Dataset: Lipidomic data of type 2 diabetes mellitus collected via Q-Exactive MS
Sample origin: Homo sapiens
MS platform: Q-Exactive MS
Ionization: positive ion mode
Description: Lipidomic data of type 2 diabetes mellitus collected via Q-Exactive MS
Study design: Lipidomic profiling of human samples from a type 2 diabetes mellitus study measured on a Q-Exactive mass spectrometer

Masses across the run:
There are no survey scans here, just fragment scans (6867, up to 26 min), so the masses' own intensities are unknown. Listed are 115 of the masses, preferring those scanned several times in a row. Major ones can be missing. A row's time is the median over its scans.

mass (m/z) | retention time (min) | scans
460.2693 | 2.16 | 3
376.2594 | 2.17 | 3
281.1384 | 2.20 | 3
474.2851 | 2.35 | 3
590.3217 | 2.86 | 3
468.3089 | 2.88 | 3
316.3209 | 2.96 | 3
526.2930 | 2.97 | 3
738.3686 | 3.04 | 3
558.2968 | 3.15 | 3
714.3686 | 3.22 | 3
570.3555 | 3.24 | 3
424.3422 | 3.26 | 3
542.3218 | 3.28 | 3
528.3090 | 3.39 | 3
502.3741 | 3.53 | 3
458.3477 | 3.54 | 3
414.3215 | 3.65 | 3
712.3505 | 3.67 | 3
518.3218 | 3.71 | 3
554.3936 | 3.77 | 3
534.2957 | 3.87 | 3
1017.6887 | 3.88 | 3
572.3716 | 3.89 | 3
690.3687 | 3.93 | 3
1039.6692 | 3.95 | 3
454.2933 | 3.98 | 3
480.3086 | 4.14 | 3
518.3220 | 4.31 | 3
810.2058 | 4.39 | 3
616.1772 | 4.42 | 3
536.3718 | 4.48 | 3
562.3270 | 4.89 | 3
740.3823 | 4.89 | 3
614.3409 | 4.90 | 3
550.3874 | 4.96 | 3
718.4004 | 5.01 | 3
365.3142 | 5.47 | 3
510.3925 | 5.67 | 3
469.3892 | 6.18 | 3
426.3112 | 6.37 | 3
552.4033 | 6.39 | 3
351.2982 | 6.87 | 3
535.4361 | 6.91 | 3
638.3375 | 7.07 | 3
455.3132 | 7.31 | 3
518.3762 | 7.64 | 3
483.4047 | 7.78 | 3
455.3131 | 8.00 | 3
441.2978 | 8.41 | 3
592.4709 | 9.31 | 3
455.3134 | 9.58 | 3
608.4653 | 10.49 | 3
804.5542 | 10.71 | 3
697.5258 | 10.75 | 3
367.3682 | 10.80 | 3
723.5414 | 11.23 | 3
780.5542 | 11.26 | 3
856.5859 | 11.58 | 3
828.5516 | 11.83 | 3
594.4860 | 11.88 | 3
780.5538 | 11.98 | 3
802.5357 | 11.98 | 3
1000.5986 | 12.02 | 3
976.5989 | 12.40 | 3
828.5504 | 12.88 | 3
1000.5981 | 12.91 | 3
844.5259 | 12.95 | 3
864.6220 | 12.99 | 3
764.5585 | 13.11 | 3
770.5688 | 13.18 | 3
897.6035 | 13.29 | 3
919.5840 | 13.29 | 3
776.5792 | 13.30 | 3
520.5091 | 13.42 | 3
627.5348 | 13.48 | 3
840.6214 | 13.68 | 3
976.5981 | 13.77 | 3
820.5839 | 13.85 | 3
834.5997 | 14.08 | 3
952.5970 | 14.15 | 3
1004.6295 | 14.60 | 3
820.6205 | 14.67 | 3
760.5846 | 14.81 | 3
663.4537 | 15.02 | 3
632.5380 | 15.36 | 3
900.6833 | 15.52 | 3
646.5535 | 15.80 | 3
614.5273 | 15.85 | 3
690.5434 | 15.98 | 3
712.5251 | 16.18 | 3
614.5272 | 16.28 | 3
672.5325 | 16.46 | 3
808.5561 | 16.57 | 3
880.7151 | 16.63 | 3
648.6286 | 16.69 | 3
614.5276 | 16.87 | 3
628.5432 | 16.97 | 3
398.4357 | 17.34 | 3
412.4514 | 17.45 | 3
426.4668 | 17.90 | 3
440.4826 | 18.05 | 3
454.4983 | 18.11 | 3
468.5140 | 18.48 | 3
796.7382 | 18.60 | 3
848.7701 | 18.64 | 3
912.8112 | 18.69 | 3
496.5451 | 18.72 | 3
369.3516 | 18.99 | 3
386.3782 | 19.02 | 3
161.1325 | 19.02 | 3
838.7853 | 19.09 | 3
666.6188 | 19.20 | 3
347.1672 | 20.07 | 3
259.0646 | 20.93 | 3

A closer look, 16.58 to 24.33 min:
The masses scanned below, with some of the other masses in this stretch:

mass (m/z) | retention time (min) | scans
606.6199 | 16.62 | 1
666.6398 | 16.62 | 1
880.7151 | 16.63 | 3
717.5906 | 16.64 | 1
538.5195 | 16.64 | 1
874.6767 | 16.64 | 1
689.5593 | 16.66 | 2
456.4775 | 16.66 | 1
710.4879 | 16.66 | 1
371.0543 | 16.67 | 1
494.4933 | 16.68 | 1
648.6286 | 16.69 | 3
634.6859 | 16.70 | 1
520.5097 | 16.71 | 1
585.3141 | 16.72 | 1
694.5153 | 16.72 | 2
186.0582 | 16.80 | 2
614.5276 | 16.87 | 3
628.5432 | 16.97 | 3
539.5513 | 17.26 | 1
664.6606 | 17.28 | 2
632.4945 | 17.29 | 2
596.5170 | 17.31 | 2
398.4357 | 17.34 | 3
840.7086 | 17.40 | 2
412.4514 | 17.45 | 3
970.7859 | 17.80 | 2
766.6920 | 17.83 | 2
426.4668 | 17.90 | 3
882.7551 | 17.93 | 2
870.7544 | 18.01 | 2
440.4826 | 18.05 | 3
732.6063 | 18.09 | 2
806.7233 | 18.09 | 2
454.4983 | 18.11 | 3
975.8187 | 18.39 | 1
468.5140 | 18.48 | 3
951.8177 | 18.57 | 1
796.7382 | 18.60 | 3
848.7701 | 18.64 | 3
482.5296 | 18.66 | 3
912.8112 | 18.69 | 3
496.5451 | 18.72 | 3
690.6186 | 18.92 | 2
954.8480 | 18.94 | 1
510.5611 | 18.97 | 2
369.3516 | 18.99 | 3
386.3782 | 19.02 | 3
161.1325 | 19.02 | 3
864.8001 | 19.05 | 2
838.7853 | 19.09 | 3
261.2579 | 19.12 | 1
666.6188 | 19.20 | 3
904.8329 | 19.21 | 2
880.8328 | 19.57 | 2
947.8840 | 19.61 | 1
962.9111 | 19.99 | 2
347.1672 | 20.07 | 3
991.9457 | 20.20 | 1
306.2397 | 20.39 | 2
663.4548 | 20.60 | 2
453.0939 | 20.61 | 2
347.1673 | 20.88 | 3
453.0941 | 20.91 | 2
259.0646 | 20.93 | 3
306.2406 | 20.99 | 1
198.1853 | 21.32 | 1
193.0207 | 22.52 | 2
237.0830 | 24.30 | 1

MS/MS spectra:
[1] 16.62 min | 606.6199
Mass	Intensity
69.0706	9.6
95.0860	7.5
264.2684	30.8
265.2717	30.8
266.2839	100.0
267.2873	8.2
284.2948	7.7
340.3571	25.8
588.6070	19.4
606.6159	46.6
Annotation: Ion formula C40H80NO2+; adduct and structure open.

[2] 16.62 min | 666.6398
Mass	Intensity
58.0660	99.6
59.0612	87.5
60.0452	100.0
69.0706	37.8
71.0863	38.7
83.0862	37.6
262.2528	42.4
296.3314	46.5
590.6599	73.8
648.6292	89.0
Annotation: Likely the lipid Cer 42:1;O3 (C42H83NO4, [M+H]+). (p = 0.87).
Peak formulas, by exact mass:
  58.0660 C3H8N+
  60.0452 C2H6NO+
  69.0706 C5H9+
  71.0863 C5H11+
  83.0862 C6H11+
  296.3314 C20H42N+
  648.6292 C42H82NO3+

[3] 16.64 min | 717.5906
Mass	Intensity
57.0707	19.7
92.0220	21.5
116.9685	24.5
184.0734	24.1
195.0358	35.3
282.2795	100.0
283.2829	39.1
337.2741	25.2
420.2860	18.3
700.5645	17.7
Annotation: Formula: undetermined. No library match.

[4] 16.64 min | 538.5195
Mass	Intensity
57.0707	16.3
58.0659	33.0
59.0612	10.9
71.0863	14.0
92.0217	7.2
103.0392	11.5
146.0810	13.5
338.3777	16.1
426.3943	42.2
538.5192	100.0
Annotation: Low-mass fragments fit 103.0392 C4H7O3+, 71.0863 C5H11+. Formula: undetermined. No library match.

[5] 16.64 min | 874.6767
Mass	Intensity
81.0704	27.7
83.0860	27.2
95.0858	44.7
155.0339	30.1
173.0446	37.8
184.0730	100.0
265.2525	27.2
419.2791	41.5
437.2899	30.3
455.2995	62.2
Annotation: Low-mass fragments fit 95.0858 C7H11+, 83.0860 C6H11+, 81.0704 C6H9+. Formula: undetermined. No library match.

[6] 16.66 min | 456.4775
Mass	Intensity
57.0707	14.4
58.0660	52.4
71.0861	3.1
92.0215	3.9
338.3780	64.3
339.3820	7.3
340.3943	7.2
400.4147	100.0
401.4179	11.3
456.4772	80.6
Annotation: Ion C29H62NO2+, likely [M]+ of C29H62NO2; structure open.

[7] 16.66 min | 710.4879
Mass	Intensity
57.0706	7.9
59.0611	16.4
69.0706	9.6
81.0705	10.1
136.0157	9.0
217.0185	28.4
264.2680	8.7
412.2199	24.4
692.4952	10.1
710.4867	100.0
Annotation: Low-mass fragments fit 81.0705 C6H9+, 69.0706 C5H9+. Formula: undetermined. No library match.

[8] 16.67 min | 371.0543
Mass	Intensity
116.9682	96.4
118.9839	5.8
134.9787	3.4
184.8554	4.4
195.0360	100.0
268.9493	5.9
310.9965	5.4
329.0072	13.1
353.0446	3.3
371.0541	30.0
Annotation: Likely metal adduct ion. (p = 0.78)

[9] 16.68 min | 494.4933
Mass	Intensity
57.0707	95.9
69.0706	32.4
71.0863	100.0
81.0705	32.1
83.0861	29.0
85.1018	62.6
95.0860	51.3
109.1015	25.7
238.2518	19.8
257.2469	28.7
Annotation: Ion formula probably C32H64NO2+. (p = 0.78).
Peak formulas, by exact mass:
  57.0707 C4H9+
  69.0706 C5H9+
  71.0863 C5H11+
  81.0705 C6H9+
  83.0861 C6H11+
  85.1018 C6H13+
  95.0860 C7H11+
  109.1015 C8H13+

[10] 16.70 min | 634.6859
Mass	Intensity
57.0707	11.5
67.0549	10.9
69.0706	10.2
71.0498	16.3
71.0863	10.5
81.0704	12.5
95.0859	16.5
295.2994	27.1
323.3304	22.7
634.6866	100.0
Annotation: Low-mass fragments fit 95.0859 C7H11+, 81.0704 C6H9+, 71.0498 C4H7O+, 67.0549 C5H7+. Formula: undetermined. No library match.

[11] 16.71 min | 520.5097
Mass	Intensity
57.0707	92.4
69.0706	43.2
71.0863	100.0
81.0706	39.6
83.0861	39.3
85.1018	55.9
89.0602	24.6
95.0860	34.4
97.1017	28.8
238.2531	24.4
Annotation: Low-mass fragments fit 97.1017 C7H13+, 95.0860 C7H11+, 89.0602 C4H9O2+, 85.1018 C6H13+, 83.0861 C6H11+, 81.0706 C6H9+, 71.0863 C5H11+. Commonly read as 89.0602 (polyethylene glycol unit), though other structures fit. Formula: undetermined. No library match.

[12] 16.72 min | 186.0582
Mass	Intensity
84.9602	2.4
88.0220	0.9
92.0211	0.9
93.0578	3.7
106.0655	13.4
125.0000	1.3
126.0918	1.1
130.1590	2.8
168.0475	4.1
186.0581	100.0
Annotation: Ion formula probably C8H12NO2S+. (p = 0.62).
Peak formulas, by exact mass:
  88.0220 C3H6NS+
  93.0578 C6H7N+•
  106.0655 C7H8N+
  126.0918 C7H12NO+
  168.0475 C8H10NOS+
  186.0581 precursor

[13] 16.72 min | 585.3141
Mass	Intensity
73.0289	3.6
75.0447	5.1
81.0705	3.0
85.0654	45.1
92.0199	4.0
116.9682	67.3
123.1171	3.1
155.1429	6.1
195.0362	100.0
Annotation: Low-mass fragments fit 85.0654 C5H9O+, 75.0447 C3H7O2+. Formula: undetermined. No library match.

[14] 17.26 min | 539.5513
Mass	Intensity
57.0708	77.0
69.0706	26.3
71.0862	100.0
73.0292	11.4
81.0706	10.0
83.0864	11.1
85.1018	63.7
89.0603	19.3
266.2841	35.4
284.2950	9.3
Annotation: Ion formula probably C34H71N2O2+. Another ion of the same compound would help confirm this. (p = 0.71).
Peak formulas, by exact mass:
  57.0708 C4H9+
  69.0706 C5H9+
  71.0862 C5H11+
  73.0292 C3H5O2+
  81.0706 C6H9+
  83.0864 C6H11+
  85.1018 C6H13+
  284.2950 C18H38NO+

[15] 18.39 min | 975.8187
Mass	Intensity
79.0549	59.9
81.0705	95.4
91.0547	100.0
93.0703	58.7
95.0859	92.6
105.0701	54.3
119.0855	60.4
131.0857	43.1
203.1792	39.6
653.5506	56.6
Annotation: Ion formula probably C63H108NO6+.

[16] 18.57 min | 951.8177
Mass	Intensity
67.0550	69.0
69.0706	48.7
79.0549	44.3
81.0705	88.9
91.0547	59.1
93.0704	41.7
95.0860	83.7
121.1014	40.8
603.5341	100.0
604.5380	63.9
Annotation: Ion formula C61H108NO6+; adduct and structure open. (p = 0.94) Likely class: Glycerolipids. What was isolated is the M+1 isotope of that ion.

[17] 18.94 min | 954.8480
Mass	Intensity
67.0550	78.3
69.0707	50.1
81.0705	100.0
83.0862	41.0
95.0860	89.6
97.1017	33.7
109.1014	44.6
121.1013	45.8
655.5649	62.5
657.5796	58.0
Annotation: Ion formula probably C61H112NO6+. (p = 0.81).
Peak formulas, by exact mass:
  67.0550 C5H7+
  69.0707 C5H9+
  81.0705 C6H9+
  83.0862 C6H11+
  95.0860 C7H11+
  97.1017 C7H13+
  109.1014 C8H13+
  121.1013 C9H13+

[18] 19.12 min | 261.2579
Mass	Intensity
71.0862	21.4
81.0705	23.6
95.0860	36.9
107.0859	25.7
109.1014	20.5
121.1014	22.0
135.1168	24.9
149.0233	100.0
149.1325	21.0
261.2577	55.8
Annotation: Ion formula probably C19H33+. (p = 0.76).
Peak formulas, by exact mass:
  71.0862 C5H11+
  81.0705 C6H9+
  95.0860 C7H11+
  107.0859 C8H11+
  109.1014 C8H13+
  121.1014 C9H13+
  135.1168 C10H15+
  149.1325 C11H17+
  261.2577 precursor

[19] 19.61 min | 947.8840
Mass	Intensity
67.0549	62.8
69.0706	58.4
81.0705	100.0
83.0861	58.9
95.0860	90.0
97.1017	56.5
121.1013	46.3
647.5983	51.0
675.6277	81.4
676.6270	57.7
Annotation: Ion formula probably C60H116NO6+. What was isolated is the M+1 isotope of that ion. (p = 0.66)

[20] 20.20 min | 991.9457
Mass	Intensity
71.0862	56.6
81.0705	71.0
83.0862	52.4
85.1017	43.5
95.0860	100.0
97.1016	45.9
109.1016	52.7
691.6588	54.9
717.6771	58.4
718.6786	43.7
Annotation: Ion formula probably C63H124NO6+.

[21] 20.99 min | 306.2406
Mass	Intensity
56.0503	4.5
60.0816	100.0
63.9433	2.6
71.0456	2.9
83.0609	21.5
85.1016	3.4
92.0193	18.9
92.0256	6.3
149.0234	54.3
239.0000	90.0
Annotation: Low-mass fragments fit 83.0609 C4H7N2+. Formula: undetermined. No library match.

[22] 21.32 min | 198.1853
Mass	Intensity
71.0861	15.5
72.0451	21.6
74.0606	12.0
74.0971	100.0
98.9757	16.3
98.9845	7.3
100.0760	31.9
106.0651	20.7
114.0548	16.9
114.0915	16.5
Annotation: Ion C12H24NO+, likely [M+H]+ of C12H23NO; structure open. (p = 0.89).
Peak formulas, by exact mass:
  71.0861 C5H11+
  72.0451 C3H6NO+
  74.0606 C3H8NO+
  74.0971 C4H12N+
  100.0760 C5H10NO+
  114.0915 C6H12NO+

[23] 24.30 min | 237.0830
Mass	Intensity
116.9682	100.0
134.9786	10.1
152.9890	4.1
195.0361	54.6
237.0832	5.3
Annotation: Likely inorganic or metal-containing ion. (p = 0.93)

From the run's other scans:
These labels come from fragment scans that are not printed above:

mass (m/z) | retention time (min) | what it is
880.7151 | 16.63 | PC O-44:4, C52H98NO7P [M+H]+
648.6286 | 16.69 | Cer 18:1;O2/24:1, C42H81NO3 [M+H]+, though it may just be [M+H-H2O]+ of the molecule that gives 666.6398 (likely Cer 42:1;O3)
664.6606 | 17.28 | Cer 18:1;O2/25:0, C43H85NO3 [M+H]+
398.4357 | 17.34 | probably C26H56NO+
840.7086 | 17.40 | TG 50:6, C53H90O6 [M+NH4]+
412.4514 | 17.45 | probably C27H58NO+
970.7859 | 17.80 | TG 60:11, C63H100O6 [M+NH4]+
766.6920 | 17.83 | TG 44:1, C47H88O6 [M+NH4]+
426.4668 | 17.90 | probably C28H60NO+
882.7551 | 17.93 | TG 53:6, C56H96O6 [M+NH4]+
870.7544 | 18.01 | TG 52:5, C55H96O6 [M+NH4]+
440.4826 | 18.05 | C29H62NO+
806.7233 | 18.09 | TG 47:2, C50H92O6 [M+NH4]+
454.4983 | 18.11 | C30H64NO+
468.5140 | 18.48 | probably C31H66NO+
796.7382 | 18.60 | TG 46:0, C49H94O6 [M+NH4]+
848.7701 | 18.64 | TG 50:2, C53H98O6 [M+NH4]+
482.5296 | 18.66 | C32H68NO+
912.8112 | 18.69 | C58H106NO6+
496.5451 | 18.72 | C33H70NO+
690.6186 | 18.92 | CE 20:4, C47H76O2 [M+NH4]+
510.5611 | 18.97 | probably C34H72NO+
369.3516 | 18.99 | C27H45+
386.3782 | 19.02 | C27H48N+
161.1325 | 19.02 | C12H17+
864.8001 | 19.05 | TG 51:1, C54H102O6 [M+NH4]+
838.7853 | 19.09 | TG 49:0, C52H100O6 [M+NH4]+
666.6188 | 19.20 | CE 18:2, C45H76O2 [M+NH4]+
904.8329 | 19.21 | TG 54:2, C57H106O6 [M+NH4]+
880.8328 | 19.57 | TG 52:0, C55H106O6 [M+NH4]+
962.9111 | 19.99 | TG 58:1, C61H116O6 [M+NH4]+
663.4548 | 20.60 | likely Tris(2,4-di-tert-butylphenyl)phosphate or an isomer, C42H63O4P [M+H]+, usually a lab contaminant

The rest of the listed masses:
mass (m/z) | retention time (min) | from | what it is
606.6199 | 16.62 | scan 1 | probably C40H80NO2+
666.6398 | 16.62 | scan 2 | likely Cer 42:1;O3, C42H83NO4 [M+H]+
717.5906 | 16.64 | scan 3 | unknown
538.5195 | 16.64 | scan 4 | unknown
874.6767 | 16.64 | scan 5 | unknown
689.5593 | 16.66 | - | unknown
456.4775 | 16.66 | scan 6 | probably C29H62NO2 [M]+
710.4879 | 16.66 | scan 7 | unknown
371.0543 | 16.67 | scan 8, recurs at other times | probably a metal adduct ion (perhaps background, or a peak's tail)
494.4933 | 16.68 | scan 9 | tentatively C32H64NO2+
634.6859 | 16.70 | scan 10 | unknown
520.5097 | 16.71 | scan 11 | unknown
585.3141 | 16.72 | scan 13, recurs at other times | unknown (perhaps background, or a peak's tail)
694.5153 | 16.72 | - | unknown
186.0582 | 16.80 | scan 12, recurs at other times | tentatively C8H12NO2S+ (perhaps background, or a peak's tail)
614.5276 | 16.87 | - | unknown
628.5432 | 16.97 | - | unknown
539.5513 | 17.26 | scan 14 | tentatively C34H71N2O2+
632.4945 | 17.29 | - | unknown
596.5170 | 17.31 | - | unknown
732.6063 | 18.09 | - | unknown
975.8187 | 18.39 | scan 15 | perhaps an isotope peak of C63H108NO6+
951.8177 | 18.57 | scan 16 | perhaps an isotope peak of C61H108NO6+
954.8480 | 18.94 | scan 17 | tentatively C61H112NO6+
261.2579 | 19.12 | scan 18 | tentatively C19H33+
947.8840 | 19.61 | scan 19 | perhaps an isotope peak of C60H116NO6+
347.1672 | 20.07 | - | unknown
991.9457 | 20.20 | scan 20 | perhaps an isotope peak of C63H124NO6+
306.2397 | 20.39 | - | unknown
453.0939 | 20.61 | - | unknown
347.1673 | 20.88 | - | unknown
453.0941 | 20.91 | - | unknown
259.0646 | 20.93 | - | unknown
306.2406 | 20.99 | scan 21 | unknown
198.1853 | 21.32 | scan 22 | probably C12H23NO [M+H]+
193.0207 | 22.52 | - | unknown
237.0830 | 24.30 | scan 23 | probably an inorganic or metal-containing ion